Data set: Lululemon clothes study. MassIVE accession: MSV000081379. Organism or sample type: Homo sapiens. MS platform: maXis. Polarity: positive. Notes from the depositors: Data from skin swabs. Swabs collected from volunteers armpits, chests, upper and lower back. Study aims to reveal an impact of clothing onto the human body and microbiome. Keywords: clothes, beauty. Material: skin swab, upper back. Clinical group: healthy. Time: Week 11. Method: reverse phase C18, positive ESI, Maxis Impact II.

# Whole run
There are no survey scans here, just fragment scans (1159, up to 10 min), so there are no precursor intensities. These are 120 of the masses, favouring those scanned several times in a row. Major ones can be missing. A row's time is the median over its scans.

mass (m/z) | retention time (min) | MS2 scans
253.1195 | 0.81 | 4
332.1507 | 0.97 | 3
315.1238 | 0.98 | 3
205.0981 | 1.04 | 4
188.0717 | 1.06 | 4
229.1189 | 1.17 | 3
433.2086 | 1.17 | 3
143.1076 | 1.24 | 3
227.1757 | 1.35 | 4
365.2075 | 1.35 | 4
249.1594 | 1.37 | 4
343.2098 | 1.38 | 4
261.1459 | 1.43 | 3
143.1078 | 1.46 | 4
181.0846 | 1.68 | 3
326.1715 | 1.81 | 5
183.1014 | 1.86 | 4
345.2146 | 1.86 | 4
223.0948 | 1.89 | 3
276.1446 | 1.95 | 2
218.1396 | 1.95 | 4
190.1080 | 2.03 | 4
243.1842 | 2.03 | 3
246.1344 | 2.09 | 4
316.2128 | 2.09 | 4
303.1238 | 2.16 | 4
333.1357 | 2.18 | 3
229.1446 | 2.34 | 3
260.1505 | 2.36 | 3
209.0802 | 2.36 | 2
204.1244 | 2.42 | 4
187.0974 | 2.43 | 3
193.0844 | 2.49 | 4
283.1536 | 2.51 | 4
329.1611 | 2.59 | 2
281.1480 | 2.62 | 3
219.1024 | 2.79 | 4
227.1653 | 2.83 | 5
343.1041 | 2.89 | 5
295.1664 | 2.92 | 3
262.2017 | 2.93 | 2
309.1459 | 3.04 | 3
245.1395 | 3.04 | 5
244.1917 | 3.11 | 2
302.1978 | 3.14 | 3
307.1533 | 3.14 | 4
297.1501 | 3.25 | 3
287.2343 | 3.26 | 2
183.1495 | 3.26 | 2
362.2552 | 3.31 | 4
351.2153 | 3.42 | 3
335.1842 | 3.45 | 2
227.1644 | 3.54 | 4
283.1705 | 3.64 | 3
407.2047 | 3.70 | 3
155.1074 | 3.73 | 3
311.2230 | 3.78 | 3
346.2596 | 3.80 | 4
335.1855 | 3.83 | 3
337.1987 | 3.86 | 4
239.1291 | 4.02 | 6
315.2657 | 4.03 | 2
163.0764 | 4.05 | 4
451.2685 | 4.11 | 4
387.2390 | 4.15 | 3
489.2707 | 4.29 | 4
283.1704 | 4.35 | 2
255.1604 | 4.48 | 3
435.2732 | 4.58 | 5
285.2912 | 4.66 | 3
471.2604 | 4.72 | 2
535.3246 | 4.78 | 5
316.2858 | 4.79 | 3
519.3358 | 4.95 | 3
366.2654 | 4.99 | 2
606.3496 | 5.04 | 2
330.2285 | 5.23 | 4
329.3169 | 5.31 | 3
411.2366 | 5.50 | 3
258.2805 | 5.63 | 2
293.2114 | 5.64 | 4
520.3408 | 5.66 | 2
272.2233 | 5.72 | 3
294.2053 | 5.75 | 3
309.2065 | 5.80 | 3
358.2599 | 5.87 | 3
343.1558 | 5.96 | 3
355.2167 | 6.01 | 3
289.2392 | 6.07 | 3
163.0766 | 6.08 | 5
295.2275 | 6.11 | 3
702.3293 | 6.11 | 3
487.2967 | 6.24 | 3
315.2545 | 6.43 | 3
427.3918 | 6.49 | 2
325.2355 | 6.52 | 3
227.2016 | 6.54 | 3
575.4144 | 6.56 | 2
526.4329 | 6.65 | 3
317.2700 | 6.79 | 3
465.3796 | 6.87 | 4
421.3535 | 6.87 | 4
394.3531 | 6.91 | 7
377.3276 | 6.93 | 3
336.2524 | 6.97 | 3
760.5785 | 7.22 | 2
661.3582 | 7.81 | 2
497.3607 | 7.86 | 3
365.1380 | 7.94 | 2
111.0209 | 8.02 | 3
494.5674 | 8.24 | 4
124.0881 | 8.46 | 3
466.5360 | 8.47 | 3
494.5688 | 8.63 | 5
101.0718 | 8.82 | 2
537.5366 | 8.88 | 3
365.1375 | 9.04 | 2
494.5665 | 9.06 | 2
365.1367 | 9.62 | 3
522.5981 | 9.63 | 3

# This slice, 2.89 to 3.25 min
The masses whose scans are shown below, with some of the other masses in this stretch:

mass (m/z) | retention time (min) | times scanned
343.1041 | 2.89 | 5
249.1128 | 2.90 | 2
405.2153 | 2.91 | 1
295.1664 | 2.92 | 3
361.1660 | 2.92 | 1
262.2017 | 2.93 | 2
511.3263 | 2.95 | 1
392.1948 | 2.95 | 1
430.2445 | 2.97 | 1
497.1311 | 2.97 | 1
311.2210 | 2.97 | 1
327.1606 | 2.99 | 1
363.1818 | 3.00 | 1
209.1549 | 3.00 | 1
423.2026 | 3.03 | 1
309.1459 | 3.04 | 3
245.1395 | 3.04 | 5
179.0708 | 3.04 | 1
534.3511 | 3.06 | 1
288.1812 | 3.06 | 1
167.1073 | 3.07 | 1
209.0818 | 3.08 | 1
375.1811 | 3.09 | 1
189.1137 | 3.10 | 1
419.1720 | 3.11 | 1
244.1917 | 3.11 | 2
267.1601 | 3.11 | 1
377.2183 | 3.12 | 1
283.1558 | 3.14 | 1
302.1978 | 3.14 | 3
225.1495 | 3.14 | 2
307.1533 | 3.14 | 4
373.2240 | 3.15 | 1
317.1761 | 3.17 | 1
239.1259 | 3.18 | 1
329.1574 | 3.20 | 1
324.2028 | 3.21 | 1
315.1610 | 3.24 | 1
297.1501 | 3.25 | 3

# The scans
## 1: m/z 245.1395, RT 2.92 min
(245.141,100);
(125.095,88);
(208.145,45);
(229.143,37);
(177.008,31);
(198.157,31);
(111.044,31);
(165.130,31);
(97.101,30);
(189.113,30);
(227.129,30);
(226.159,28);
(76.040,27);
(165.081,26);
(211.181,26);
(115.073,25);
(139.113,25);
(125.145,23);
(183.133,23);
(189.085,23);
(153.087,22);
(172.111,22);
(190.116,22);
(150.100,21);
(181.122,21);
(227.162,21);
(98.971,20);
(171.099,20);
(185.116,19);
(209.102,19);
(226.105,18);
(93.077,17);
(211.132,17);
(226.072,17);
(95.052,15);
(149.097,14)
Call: Best ion formula, uncertain: C12H21O5+. This scan alone may not settle the call. Much of the strong signal is not assigned to this ion.

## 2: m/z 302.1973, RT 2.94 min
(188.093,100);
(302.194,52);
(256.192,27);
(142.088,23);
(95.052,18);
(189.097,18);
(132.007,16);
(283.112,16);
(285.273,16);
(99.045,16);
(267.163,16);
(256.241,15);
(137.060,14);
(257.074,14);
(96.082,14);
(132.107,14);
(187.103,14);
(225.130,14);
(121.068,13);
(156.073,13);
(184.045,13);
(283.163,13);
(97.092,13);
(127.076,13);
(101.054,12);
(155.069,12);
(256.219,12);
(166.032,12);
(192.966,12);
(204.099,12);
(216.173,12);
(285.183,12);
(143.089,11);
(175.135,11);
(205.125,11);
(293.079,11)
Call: Best ion formula, uncertain: C15H28NO5+. This scan alone may not settle the call.

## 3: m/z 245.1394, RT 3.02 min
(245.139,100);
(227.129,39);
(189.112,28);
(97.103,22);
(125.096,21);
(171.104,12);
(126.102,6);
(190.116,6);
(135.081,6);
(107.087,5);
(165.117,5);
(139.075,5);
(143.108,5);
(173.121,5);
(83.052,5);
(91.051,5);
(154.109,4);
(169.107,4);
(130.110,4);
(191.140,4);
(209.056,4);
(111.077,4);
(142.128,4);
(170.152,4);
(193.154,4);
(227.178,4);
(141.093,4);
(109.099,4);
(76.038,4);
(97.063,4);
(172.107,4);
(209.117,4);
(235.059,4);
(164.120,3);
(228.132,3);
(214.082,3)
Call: Composition C12H21O5+; not identified further.
Assigned peaks: m/z 97.103 C7H13+ | m/z 107.087 C8H11+ | m/z 125.096 C8H13O+ | m/z 135.081 C9H11O+ | m/z 139.075 C8H11O2+ | m/z 141.093 C8H13O2+ | m/z 143.108 C8H15O2+ | m/z 189.112 C9H17O4+ (loss of C3H4O) | m/z 209.117 C12H17O3+ (loss of 2 H2O) | m/z 227.129 C12H19O4+ (loss of H2O) | m/z 245.139 precursor

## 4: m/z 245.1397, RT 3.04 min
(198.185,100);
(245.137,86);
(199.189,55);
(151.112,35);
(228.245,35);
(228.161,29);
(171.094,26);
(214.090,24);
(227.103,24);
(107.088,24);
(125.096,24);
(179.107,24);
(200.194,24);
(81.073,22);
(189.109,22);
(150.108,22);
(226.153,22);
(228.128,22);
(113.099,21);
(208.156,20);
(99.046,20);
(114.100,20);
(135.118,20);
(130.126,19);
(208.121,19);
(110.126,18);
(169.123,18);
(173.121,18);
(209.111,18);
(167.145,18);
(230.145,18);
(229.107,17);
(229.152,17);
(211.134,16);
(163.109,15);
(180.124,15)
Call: Best ion formula, uncertain: C12H21O5+. This scan alone may not settle the call. Much of the strong signal is not assigned to this ion.

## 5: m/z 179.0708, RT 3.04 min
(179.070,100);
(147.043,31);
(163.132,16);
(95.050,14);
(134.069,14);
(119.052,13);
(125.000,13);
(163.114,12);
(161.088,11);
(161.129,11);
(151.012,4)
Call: Ion C10H11O3+, likely [M+H]+ of C10H10O3; structure open.

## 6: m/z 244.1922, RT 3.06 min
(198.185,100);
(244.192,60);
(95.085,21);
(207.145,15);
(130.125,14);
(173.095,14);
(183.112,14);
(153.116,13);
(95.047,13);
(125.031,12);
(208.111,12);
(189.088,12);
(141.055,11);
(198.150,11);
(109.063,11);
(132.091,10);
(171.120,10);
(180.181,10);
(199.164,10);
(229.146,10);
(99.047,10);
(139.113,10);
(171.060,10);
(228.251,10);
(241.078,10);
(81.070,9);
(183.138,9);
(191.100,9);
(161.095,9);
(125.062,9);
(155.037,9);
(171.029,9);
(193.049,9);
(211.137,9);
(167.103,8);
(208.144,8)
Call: Best ion formula, uncertain: C13H26NO3+.

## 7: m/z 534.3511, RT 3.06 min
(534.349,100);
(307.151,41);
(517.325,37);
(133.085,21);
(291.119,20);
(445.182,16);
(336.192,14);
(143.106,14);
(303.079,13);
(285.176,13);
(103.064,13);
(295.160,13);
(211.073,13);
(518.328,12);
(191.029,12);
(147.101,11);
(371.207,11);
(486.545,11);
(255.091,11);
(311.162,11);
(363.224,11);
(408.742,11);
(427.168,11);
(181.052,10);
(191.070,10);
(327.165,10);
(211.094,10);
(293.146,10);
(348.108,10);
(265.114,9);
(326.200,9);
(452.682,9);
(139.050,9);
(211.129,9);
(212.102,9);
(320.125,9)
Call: Best ion formula, uncertain: C23H52NO12+. This scan alone may not settle the call.

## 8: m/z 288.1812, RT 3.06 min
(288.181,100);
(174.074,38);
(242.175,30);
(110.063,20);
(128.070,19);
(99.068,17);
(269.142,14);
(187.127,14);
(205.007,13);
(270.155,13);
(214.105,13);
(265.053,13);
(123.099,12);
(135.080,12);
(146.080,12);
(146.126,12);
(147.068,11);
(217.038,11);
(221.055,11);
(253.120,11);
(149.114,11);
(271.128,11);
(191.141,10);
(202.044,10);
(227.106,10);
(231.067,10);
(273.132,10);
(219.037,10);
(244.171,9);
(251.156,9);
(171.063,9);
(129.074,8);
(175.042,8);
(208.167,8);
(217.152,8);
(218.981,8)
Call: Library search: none. No formula scored well. Losses from the precursor: CH2O2 to 242.175. Fragments with one fitting formula: 146.080 C6H12NO3+.

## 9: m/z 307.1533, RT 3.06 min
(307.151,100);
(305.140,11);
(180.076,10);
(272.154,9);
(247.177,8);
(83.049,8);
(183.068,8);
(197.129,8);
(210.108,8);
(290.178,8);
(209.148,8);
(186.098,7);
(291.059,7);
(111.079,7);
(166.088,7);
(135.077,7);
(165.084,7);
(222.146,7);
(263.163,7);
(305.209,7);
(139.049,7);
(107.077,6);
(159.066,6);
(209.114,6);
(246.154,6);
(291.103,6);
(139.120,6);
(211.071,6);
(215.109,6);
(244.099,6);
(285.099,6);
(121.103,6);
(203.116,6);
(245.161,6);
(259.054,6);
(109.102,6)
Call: Best ion formula, uncertain: C17H23O5+. This scan alone may not settle the call.

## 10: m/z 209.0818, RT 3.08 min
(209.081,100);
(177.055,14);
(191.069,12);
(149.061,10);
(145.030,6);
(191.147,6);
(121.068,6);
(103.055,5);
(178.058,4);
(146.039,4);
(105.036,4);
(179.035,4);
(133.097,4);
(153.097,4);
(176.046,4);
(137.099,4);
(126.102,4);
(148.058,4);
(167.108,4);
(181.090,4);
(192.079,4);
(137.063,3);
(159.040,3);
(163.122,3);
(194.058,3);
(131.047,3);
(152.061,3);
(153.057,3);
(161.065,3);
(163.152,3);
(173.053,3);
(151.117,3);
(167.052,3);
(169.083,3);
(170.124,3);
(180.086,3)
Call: Tentatively Sinapaldehyde, COc1cc(C=CC=O)cc(OC)c1O (C11H12O4, [M+H]+).

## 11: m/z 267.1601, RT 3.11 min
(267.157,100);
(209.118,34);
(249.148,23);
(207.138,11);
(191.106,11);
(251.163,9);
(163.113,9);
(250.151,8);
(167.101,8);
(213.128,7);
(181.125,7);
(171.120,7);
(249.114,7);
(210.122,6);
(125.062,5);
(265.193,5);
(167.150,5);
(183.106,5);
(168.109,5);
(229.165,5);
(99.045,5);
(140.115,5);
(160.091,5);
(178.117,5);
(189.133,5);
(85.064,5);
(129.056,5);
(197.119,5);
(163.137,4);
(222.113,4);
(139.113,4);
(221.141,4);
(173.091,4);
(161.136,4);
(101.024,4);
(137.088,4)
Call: Best ion formula, uncertain: C15H23O4+.

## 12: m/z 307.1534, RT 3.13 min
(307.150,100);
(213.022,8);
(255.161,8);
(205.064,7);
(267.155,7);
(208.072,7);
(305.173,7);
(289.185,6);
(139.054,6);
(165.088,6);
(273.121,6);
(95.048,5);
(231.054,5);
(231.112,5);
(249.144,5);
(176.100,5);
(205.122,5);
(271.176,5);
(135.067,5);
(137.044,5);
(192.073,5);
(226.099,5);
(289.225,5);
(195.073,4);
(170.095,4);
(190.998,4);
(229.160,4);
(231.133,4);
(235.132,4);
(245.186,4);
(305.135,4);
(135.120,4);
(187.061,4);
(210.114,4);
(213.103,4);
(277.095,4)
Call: Best ion formula, uncertain: C17H23O5+. This scan alone may not settle the call.

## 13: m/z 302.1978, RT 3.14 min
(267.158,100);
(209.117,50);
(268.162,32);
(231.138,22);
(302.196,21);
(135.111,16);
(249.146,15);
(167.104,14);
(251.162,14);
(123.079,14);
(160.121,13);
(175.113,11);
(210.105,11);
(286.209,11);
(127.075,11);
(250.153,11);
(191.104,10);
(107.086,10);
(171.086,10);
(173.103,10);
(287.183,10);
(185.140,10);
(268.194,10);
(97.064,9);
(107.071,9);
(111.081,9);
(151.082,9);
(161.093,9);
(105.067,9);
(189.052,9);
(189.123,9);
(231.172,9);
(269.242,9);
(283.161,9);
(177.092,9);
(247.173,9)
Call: Best ion formula, uncertain: C15H28NO5+.
Assigned peaks: m/z 97.064 C6H9O+ | m/z 107.071 C4H11O3+ | m/z 107.086 C8H11+ | m/z 111.081 C7H11O+ | m/z 123.079 C8H11O+ | m/z 127.075 C7H11O2+ | m/z 175.113 C12H15O+ | m/z 209.117 C12H17O3+ | m/z 231.138 C15H19O2+ | m/z 249.146 C15H21O3+ (loss of 2 H2O + NH3) | m/z 267.158 C15H23O4+ (loss of H2O + NH3) | m/z 302.196 precursor

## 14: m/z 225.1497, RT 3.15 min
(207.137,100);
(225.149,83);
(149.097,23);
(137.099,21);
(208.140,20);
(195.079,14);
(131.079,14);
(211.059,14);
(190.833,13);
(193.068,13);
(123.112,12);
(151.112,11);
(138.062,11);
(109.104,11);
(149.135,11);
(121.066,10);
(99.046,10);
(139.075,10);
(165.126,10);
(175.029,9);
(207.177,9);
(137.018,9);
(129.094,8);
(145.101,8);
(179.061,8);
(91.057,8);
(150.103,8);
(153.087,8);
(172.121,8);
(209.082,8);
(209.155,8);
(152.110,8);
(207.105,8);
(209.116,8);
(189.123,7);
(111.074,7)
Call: Best ion formula, uncertain: C13H21O3+.

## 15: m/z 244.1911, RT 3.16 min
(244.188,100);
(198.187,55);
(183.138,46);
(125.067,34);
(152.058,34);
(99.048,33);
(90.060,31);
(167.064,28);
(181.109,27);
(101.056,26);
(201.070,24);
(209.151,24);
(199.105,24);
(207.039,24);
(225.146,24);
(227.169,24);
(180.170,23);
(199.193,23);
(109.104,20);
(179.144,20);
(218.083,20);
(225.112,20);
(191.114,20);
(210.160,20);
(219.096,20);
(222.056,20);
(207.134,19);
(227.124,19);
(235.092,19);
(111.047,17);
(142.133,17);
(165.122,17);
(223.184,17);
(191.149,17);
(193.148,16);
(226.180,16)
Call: Composition C13H26NO3+; not identified further. Much of the strong signal is not assigned to this ion.

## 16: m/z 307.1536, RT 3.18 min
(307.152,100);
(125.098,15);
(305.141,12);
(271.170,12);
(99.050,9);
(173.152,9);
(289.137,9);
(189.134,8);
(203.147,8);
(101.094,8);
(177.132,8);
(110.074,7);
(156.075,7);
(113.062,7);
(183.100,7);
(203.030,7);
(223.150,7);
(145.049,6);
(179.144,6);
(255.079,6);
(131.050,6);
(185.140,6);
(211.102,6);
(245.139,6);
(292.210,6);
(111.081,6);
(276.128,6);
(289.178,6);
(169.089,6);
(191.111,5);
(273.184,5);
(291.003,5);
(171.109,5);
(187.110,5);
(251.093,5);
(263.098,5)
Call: Best ion formula, uncertain: C17H23O5+. This scan alone may not settle the call.

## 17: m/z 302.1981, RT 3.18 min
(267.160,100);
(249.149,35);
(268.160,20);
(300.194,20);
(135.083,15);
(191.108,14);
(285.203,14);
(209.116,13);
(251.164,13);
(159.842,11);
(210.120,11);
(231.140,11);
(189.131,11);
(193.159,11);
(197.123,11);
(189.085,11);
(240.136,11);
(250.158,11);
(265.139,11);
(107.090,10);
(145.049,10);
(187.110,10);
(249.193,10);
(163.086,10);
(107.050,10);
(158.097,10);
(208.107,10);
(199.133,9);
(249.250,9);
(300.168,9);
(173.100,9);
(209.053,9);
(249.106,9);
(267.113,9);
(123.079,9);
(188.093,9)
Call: Composition C15H28NO5+; not identified further. This scan alone may not settle the call.
Assigned peaks: m/z 107.050 C7H7O+ | m/z 123.079 C8H11O+ | m/z 145.049 C6H9O4+ | m/z 158.097 C11H12N+ | m/z 187.110 C13H15O+ | m/z 188.093 C8H14NO4+ | m/z 191.108 C12H15O2+ | m/z 193.159 C13H21O+ | m/z 199.133 C11H19O3+ | m/z 209.116 C12H17O3+ | m/z 231.140 C15H19O2+ | m/z 249.149 C15H21O3+ (loss of 2 H2O + NH3) | m/z 267.160 C15H23O4+ (loss of H2O + NH3)

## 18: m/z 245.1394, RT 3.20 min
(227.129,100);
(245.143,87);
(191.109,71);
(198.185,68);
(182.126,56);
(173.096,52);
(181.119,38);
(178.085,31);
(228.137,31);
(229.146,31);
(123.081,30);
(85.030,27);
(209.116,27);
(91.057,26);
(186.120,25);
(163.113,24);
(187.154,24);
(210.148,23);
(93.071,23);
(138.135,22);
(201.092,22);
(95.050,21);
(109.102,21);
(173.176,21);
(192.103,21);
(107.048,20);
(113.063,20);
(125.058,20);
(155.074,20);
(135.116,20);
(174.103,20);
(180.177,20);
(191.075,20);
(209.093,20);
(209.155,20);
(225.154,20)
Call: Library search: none. No formula scored well. Losses from the precursor: H2O to 227.129, 3 H2O to 191.109. Fragments with one fitting formula: 109.102 C8H13+, 93.071 C7H9+, 85.030 C4H5O2+.

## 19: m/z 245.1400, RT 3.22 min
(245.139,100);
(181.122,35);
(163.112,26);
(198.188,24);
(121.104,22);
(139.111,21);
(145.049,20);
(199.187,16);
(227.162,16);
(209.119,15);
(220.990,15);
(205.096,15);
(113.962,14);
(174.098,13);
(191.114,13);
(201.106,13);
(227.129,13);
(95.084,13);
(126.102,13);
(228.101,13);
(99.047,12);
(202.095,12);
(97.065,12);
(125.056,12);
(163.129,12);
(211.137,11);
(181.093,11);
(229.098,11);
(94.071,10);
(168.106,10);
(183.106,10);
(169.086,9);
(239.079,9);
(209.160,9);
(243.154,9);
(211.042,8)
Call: Best ion formula, uncertain: C12H21O5+. This scan alone may not settle the call.

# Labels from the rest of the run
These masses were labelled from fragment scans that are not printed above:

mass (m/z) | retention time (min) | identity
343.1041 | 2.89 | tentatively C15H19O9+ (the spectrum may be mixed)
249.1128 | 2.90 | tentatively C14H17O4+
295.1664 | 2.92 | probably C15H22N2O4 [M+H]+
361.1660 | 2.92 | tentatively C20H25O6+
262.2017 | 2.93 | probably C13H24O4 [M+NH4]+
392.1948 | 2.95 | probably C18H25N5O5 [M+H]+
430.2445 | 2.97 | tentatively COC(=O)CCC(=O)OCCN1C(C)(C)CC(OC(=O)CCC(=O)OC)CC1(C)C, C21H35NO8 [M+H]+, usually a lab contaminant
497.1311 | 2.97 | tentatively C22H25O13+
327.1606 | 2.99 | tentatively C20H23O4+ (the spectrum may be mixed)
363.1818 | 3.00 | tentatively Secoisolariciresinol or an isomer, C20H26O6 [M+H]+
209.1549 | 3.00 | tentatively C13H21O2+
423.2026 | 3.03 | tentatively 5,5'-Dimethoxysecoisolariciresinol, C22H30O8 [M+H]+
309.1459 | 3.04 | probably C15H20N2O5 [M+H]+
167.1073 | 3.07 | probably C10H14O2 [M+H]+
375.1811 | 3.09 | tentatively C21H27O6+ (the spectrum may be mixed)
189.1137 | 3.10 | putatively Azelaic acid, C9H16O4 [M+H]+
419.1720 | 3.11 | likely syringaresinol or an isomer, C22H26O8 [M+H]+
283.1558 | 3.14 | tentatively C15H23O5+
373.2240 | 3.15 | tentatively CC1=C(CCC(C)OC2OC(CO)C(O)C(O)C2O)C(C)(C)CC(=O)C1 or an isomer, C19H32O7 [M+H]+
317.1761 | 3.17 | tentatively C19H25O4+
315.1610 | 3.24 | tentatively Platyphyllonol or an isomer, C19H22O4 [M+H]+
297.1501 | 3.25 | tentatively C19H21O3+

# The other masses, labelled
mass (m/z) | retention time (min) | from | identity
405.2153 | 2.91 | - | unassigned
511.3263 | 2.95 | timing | probably [2M+Na]+ of the molecule that gives 262.2017 (C13H24O4)
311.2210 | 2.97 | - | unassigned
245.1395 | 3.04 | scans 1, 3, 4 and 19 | tentatively C12H21O5+ (the spectrum may be mixed)
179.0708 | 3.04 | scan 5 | probably C10H10O3 [M+H]+
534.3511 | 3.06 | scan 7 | tentatively C23H52NO12+
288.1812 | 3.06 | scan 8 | unassigned
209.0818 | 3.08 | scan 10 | tentatively Sinapaldehyde, C11H12O4 [M+H]+
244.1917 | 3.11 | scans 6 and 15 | tentatively C13H26NO3+
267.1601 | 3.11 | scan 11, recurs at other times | tentatively C15H23O4+ (perhaps background, or a peak's tail)
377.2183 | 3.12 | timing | probably [2M+H]+ of the molecule that gives 189.1137 (putatively Azelaic acid)
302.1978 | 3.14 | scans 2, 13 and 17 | tentatively C15H28NO5+
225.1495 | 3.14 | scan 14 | tentatively C13H21O3+
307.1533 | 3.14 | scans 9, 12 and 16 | tentatively C17H23O5+
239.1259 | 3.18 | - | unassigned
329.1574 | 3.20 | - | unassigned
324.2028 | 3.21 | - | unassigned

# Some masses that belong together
- At 2.93 min, 2 masses probably come from one molecule, C13H24O4: 262.2017 [M+NH4]+ and 511.3263 [2M+Na]+.
- At 3.10 min, 2 masses probably come from one molecule, putatively Azelaic acid (C9H16O4): 189.1137 [M+H]+ and 377.2183 [2M+H]+.